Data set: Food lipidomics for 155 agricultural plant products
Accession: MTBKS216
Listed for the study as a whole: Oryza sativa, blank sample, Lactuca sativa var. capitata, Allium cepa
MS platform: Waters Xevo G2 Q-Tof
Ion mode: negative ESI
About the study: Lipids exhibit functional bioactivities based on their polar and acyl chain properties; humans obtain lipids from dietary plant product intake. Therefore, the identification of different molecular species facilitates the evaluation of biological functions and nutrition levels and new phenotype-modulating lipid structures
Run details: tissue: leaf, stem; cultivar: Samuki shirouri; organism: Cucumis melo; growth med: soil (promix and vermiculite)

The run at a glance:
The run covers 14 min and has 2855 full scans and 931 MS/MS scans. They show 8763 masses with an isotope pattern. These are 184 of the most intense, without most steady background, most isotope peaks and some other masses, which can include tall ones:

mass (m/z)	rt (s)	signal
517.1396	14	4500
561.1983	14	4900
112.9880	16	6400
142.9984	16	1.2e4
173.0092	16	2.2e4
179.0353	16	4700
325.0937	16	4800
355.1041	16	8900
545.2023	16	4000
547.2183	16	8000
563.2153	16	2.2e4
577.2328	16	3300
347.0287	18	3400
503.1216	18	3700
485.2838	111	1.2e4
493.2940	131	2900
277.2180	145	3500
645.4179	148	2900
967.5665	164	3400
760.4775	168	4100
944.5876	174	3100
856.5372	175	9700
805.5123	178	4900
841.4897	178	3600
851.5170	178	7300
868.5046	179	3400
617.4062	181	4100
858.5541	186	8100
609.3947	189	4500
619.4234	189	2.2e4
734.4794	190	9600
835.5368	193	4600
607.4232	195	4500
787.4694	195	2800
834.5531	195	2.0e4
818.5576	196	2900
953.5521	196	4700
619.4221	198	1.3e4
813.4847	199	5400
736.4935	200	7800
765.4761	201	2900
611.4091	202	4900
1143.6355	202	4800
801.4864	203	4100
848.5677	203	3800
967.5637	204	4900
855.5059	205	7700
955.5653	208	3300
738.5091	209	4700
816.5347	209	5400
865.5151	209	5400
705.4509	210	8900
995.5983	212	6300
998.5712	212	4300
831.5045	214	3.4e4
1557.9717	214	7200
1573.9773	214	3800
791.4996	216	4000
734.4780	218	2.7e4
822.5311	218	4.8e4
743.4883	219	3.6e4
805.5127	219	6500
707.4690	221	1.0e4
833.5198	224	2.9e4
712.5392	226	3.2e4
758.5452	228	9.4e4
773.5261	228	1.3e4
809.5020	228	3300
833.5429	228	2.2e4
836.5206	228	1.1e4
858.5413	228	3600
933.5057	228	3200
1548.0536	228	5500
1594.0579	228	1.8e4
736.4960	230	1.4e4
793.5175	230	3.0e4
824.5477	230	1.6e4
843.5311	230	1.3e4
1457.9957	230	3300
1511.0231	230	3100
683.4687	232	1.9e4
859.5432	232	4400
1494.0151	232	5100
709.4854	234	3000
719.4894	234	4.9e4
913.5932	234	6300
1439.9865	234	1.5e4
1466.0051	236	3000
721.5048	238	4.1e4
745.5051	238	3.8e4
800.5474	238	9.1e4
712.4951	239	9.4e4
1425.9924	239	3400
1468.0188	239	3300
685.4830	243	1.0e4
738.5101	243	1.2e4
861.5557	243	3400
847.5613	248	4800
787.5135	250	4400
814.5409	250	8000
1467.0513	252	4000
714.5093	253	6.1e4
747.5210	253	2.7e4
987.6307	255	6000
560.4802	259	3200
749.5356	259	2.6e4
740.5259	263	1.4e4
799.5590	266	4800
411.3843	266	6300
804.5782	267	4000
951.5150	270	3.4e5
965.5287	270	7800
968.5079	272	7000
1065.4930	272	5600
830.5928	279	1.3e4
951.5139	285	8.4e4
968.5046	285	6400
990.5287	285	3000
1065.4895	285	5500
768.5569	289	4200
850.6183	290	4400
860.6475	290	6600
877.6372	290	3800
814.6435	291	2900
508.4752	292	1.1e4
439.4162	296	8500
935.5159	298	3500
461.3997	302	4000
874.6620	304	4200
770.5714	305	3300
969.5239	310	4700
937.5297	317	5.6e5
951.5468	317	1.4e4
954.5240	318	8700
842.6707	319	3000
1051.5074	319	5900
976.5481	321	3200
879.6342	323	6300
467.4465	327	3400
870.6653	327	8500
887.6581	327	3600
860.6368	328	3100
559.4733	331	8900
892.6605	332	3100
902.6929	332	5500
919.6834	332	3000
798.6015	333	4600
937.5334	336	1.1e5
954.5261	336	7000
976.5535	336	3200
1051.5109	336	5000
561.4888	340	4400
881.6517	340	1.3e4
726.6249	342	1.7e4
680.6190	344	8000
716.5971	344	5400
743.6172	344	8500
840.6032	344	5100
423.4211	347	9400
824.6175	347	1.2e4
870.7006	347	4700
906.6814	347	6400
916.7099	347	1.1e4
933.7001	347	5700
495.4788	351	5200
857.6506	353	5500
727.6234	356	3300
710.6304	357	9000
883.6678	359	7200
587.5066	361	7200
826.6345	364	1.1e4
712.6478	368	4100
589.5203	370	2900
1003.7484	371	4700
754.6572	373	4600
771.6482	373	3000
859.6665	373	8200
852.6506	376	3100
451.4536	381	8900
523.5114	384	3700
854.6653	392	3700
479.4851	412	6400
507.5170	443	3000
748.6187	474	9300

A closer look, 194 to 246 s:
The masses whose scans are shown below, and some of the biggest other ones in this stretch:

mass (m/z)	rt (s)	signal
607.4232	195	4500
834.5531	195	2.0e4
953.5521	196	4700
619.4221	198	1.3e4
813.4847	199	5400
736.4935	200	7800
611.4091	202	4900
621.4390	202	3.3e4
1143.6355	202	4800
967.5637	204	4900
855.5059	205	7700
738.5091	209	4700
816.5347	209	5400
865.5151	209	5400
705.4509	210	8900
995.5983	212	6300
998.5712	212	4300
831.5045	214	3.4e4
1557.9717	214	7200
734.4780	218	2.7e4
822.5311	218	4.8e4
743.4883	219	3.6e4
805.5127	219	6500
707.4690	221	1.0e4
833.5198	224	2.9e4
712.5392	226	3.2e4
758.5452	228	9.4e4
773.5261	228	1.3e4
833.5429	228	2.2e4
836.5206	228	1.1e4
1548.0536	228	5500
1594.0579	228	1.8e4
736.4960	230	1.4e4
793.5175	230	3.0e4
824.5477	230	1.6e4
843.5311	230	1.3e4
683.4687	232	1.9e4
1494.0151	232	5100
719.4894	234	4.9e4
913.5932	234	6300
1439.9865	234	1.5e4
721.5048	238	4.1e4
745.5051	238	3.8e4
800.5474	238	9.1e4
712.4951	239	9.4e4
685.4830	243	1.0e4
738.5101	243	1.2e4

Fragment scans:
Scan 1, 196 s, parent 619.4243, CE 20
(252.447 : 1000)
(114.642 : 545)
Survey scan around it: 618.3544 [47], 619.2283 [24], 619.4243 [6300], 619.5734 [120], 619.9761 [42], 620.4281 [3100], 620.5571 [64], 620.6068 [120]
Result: Ion formula C36H59O8-; adduct and structure open. This scan alone may not settle the call. Some main peaks are unassigned, so the spectrum may be mixed.

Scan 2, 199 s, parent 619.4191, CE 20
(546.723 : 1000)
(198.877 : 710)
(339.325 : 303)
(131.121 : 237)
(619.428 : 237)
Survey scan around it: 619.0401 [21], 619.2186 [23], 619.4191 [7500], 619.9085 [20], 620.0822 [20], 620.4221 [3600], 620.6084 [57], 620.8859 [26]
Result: Tentative composition C36H59O8-. This scan alone may not settle the call. Some main peaks are unassigned, so the spectrum may be mixed.

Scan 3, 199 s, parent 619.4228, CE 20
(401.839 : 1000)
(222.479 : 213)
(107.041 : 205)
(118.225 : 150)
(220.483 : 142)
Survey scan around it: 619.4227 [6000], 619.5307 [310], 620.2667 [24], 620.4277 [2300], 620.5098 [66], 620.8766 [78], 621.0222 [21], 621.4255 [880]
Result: Tentative composition C36H59O8-. This scan alone may not settle the call. Some main peaks are unassigned, so the spectrum may be mixed.

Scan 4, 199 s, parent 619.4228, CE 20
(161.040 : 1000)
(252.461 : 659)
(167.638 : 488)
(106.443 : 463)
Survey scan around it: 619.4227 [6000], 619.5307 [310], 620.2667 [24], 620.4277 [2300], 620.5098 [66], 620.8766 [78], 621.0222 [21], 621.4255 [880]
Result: Tentative composition C36H59O8-. This scan alone may not settle the call. Some main peaks are unassigned, so the spectrum may be mixed.

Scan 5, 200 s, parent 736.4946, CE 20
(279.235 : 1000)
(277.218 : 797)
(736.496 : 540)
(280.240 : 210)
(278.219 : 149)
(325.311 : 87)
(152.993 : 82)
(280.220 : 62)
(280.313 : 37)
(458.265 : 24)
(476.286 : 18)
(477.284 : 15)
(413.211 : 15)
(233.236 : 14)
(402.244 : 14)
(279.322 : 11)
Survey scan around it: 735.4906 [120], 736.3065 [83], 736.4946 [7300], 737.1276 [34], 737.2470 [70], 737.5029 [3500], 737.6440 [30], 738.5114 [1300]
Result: C41H71NO8P-; most likely C41H72NO8P as [M-H]-. No structure assigned. Confidence 0.96. Class: Glycerophospholipids.
Peaks: 277.218 C18H29O2-; 279.235 C18H31O2-; 325.311 C21H41O2-; 736.496 C41H71NO8P- precursor

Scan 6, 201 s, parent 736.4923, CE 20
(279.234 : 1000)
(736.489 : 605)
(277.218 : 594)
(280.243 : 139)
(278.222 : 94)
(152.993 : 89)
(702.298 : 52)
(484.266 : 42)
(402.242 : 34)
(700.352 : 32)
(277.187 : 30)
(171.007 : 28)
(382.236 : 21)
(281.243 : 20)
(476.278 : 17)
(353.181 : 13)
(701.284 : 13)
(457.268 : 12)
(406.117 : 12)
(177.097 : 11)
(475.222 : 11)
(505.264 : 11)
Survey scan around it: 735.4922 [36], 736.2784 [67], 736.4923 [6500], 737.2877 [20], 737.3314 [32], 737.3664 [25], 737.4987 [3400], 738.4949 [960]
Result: Lipid PE 36:5 (C41H72NO8P, [M-H]-); chains and positions are not fixed. Confidence 0.96.
Peaks: 277.218 C18H29O2-; 279.234 C18H31O2-; 736.489 C41H71NO8P- precursor

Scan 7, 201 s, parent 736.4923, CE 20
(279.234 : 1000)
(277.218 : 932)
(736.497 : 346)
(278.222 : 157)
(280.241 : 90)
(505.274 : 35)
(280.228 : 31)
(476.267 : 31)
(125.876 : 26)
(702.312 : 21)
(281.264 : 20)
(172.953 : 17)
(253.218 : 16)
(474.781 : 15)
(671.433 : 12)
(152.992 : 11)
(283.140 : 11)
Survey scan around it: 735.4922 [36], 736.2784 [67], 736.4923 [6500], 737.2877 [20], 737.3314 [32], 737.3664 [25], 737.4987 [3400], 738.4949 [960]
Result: C41H71NO8P-; most likely C41H72NO8P as [M-H]-. No structure assigned. Confidence 0.97. Class: Glycerophospholipids.
Peaks: 277.218 C18H29O2-; 279.234 C18H31O2-; 736.497 C41H71NO8P- precursor

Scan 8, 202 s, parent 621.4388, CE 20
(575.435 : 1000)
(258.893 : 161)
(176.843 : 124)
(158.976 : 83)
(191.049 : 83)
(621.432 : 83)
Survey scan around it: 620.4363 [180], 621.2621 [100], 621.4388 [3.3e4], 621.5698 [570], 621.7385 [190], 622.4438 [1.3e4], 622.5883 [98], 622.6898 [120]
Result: Ion formula C36H61O8-; adduct and structure open. Confidence 0.94.
Peaks: 575.435 C35H59O6- (CH2O2 lost); 621.432 C36H61O8- precursor

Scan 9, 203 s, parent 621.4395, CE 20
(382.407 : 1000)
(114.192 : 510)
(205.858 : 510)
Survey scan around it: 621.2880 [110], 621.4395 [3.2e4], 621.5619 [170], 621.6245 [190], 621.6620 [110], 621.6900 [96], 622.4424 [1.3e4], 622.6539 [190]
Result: Ion formula C36H61O8-; adduct and structure open. This scan alone may not settle the call. Some main peaks are unassigned, so the spectrum may be mixed.

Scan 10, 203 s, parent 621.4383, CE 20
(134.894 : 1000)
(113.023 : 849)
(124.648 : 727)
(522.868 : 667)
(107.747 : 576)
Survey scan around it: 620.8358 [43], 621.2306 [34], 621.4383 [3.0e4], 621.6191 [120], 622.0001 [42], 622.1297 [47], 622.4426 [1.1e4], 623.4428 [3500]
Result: Ion formula C36H61O8-; adduct and structure open. This scan alone may not settle the call. Some main peaks are unassigned, so the spectrum may be mixed.

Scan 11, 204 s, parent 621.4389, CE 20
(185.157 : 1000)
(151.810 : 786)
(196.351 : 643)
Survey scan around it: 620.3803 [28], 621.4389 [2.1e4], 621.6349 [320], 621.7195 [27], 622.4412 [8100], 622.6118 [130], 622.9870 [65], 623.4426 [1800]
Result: Ion formula C36H61O8-; adduct and structure open. This scan alone may not settle the call. Some main peaks are unassigned, so the spectrum may be mixed.

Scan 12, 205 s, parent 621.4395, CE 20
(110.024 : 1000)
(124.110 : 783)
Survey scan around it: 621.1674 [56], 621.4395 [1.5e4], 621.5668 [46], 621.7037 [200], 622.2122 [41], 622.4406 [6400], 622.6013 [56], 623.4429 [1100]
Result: Ion formula C36H61O8-; adduct and structure open. This scan alone may not settle the call.

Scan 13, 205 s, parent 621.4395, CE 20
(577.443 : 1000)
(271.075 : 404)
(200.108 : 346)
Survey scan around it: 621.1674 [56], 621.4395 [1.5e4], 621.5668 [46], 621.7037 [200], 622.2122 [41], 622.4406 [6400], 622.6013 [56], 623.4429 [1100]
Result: Ion formula C36H61O8-; adduct and structure open. This scan alone may not settle the call.

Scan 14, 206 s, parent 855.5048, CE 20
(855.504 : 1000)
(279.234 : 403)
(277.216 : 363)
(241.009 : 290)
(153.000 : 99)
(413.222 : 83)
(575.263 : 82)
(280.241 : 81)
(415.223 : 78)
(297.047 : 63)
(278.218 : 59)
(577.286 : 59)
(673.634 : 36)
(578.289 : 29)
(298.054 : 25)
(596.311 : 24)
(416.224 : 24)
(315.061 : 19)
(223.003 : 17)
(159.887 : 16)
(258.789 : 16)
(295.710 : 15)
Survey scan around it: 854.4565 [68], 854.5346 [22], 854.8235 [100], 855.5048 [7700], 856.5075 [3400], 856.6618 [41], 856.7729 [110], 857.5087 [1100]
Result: Ion formula C45H76O13P-; adduct and structure open. Confidence 0.99. Class: Glycerophospholipids.
Peaks: 277.216 C18H29O2-; 279.234 C18H31O2-; 575.263 C27H44O11P-; 855.504 C45H76O13P- precursor

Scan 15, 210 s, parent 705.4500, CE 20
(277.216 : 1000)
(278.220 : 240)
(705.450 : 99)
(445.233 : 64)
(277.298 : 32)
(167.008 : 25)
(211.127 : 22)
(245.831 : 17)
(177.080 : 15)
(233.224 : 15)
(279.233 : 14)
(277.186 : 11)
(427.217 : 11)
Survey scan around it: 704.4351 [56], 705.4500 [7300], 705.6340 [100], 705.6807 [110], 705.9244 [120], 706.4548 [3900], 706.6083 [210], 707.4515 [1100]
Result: [M-H]- of C40H67O8P; probably CCC=CCC=CCC=CCCCCCCCC(=O)OCC(COP(=O)(O)OC)OC(=O)CCCCCCCC=CCC=CCC=CCC or a near isomer. Confidence 0.73. Class: Glycerophospholipids.
Peaks: 277.216 C18H29O2-; 705.450 C40H66O8P- precursor

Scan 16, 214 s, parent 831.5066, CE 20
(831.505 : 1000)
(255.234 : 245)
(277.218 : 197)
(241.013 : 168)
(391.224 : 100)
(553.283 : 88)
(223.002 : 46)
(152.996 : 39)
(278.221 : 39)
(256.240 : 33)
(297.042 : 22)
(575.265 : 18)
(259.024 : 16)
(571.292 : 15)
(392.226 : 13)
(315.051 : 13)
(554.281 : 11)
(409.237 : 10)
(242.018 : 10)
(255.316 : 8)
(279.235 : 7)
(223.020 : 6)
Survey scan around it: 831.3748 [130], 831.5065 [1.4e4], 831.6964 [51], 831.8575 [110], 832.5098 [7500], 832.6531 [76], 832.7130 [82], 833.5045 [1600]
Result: Level 3: PI 16:0_18:3 | C43H77O13P | [M-H]-.
Peaks: 152.996 C3H6O5P-; 223.002 C6H8O7P-; 241.013 C6H10O8P-; 255.234 C16H31O2-; 277.218 C18H29O2-; 297.042 C16H9O6-; 315.051 C16H11O7-; 391.224 C19H36O6P-; 553.283 C25H46O11P-; 571.292 C25H48O12P-; 575.265 C27H44O11P-; 831.505 C43H76O13P- precursor

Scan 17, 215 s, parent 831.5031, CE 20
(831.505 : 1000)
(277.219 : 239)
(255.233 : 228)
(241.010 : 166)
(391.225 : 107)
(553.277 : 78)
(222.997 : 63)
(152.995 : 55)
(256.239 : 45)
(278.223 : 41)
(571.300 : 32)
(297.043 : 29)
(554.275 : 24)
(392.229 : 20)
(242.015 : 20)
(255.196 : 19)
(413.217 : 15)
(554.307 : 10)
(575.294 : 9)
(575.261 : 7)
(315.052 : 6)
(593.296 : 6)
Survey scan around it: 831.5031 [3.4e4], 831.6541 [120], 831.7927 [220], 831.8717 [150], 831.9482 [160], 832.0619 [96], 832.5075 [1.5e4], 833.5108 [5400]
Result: Lipid: PI 16:0_18:3 (C43H77O13P, [M-H]-).
Peaks: 152.995 C3H6O5P-; 255.196 C15H27O3-; 255.233 C16H31O2-; 277.219 C18H29O2-; 391.225 C19H36O6P-; 413.217 C21H33O8-; 553.277 C25H46O11P-; 831.505 C43H76O13P- precursor

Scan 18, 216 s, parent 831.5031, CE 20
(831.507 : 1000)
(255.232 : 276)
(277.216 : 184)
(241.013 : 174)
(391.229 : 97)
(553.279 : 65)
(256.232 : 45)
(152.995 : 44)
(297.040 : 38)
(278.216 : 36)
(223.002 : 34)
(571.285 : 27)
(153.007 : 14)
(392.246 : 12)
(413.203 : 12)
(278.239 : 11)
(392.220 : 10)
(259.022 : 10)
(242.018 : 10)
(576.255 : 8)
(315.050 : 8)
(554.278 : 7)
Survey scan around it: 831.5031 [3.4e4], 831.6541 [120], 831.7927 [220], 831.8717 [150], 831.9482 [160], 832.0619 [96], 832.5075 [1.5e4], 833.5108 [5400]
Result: The fragments point to phosphatidylinositol: PI 16:0_18:3, C43H77O13P, [M-H]-.
Peaks: 152.995 C3H6O5P-; 223.002 C6H8O7P-; 241.013 C6H10O8P-; 255.232 C16H31O2-; 553.279 C25H46O11P-; 831.507 C43H76O13P- precursor

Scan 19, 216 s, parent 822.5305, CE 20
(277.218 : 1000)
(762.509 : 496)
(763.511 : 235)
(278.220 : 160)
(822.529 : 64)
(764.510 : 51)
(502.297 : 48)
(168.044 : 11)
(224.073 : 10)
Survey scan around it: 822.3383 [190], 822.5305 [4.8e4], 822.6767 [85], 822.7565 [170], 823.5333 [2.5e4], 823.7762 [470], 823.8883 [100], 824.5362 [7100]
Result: [M+HCOO]- of PC 18:3_18:3, C44H76NO8P (rule-based lipid annotation). Chain lengths come from the fragments; sn-positions and double-bond positions are open.
Peaks: 277.218 C18H29O2-; 502.297 C25H45NO7P-; 762.509 C43H73NO8P- (C2H4O2 lost); 822.529 C45H77NO10P- precursor

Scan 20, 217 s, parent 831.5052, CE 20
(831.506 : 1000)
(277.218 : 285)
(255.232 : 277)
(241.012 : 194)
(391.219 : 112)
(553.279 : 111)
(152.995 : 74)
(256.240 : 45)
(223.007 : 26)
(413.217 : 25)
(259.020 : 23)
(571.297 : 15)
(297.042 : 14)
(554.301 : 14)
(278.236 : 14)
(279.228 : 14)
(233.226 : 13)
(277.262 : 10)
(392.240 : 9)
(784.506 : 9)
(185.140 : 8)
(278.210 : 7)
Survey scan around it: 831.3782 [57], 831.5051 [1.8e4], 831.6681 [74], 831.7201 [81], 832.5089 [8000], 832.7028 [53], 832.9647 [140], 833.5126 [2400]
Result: [M-H]- of PI 16:0_18:3, C43H77O13P (rule-based lipid annotation).
Peaks: 241.012 C6H10O8P-; 255.232 C16H31O2-; 277.218 C18H29O2-; 297.042 C16H9O6-; 413.217 C21H33O8-; 553.279 C25H46O11P-; 831.506 C43H76O13P- precursor

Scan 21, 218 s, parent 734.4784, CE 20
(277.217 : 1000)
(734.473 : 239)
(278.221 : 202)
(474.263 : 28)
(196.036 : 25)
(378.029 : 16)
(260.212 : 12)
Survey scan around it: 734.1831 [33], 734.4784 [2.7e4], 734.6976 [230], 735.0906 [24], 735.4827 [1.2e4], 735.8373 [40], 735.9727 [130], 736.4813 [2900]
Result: Probably PE 36:6, C41H70NO8P, as [M-H]-. Confidence 0.87.
Peaks: 277.217 C18H29O2-; 734.473 C41H69NO8P- precursor

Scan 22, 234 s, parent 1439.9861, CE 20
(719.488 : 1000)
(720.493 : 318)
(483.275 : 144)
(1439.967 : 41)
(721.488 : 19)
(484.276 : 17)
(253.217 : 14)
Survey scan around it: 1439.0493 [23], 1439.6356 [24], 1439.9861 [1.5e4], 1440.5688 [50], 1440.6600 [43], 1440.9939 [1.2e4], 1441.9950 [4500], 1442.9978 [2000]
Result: Ion formula C76H145O20P2-; adduct and structure open. Another ion of the same compound would help confirm this. Some main peaks are unassigned, so the spectrum may be mixed.

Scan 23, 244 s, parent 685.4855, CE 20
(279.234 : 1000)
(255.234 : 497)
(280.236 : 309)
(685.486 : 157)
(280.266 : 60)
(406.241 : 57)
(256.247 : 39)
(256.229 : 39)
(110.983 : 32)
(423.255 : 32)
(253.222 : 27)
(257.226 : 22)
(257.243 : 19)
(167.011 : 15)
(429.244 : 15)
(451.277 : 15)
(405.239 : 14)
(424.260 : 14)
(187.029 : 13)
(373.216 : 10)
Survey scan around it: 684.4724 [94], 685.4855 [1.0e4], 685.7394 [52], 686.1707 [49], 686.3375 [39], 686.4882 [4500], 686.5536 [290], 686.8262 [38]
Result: C38H70O8P-; most likely C38H71O8P as [M-H]-. No structure assigned. Confidence 0.98. Class: Glycerophospholipids.
Peaks: 255.234 C16H31O2-; 279.234 C18H31O2-; 685.486 C38H70O8P- precursor
Ranked candidates for C38H71O8P [M-H]-: CCCCCC=CCC=CCCCCCCCC(=O)OCC(COP(=O)(O)OC)OC(=O)CCCCCCCCCCCCCCC (in silico): 0.13; CCCCCCC=CCCCCCCCC(=O)OCC(COP(=O)(O)OC)OC(=O)CCCCCCCC=CCCCCCCCC: 0.11; CCCCCCCC=CCCCCCCCC(=O)OCC(COP(=O)(O)OC)OC(=O)CCCCCCCC=CCCCCCCC: 0.04; none of these: 0.72

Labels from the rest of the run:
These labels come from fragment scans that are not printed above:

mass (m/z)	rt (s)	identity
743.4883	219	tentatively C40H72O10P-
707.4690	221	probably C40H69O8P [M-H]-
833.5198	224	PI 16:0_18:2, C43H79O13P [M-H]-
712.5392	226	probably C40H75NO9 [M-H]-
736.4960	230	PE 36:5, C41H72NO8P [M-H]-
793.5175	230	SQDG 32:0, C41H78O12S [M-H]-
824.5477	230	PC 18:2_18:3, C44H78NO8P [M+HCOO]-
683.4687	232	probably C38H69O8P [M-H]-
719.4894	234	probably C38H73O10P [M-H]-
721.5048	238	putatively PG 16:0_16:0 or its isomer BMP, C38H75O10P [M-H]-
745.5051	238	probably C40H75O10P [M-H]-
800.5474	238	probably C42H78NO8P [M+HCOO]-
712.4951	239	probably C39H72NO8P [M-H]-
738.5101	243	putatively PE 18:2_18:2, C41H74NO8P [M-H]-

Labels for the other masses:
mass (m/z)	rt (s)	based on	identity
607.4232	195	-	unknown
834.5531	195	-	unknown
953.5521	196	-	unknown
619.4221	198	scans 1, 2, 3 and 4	probably C36H59O8- (the spectrum may be mixed)
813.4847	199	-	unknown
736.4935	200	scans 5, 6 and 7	PE 36:5, C41H72NO8P [M-H]-
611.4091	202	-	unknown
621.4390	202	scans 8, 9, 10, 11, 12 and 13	C36H61O8-
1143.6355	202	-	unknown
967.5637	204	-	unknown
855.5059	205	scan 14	C45H76O13P-
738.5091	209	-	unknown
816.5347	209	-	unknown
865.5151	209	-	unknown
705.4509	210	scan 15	likely CCC=CCC=CCC=CCCCCCCCC(=O)OCC(COP(=O)(O)OC)OC(=O)CCCCCCCC=CCC=CCC=CCC or an isomer, C40H67O8P [M-H]-
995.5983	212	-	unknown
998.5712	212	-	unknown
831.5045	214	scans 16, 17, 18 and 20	PI 16:0_18:3, C43H77O13P [M-H]-
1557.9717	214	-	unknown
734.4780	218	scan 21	likely PE 36:6, C41H70NO8P [M-H]-
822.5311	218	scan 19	PC 18:3_18:3, C44H76NO8P [M+HCOO]-
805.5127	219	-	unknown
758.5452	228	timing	probably [M+HCOO]- of the molecule that gives 712.5392 (C40H75NO9)
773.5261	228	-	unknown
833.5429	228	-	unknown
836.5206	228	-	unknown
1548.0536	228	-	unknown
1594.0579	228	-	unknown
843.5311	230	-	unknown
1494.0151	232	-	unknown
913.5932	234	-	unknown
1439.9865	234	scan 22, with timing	probably [2M-H]- of the molecule that gives 719.4894 (C38H73O10P)
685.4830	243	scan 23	probably C38H71O8P [M-H]-

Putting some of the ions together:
- At 226 s, 2 masses probably come from one molecule, C40H75NO9: 712.5392 [M-H]- and 758.5452 [M+HCOO]-.
- At 234 s, 2 masses probably come from one molecule, C38H73O10P: 719.4894 [M-H]- and 1439.9865 [2M-H]-.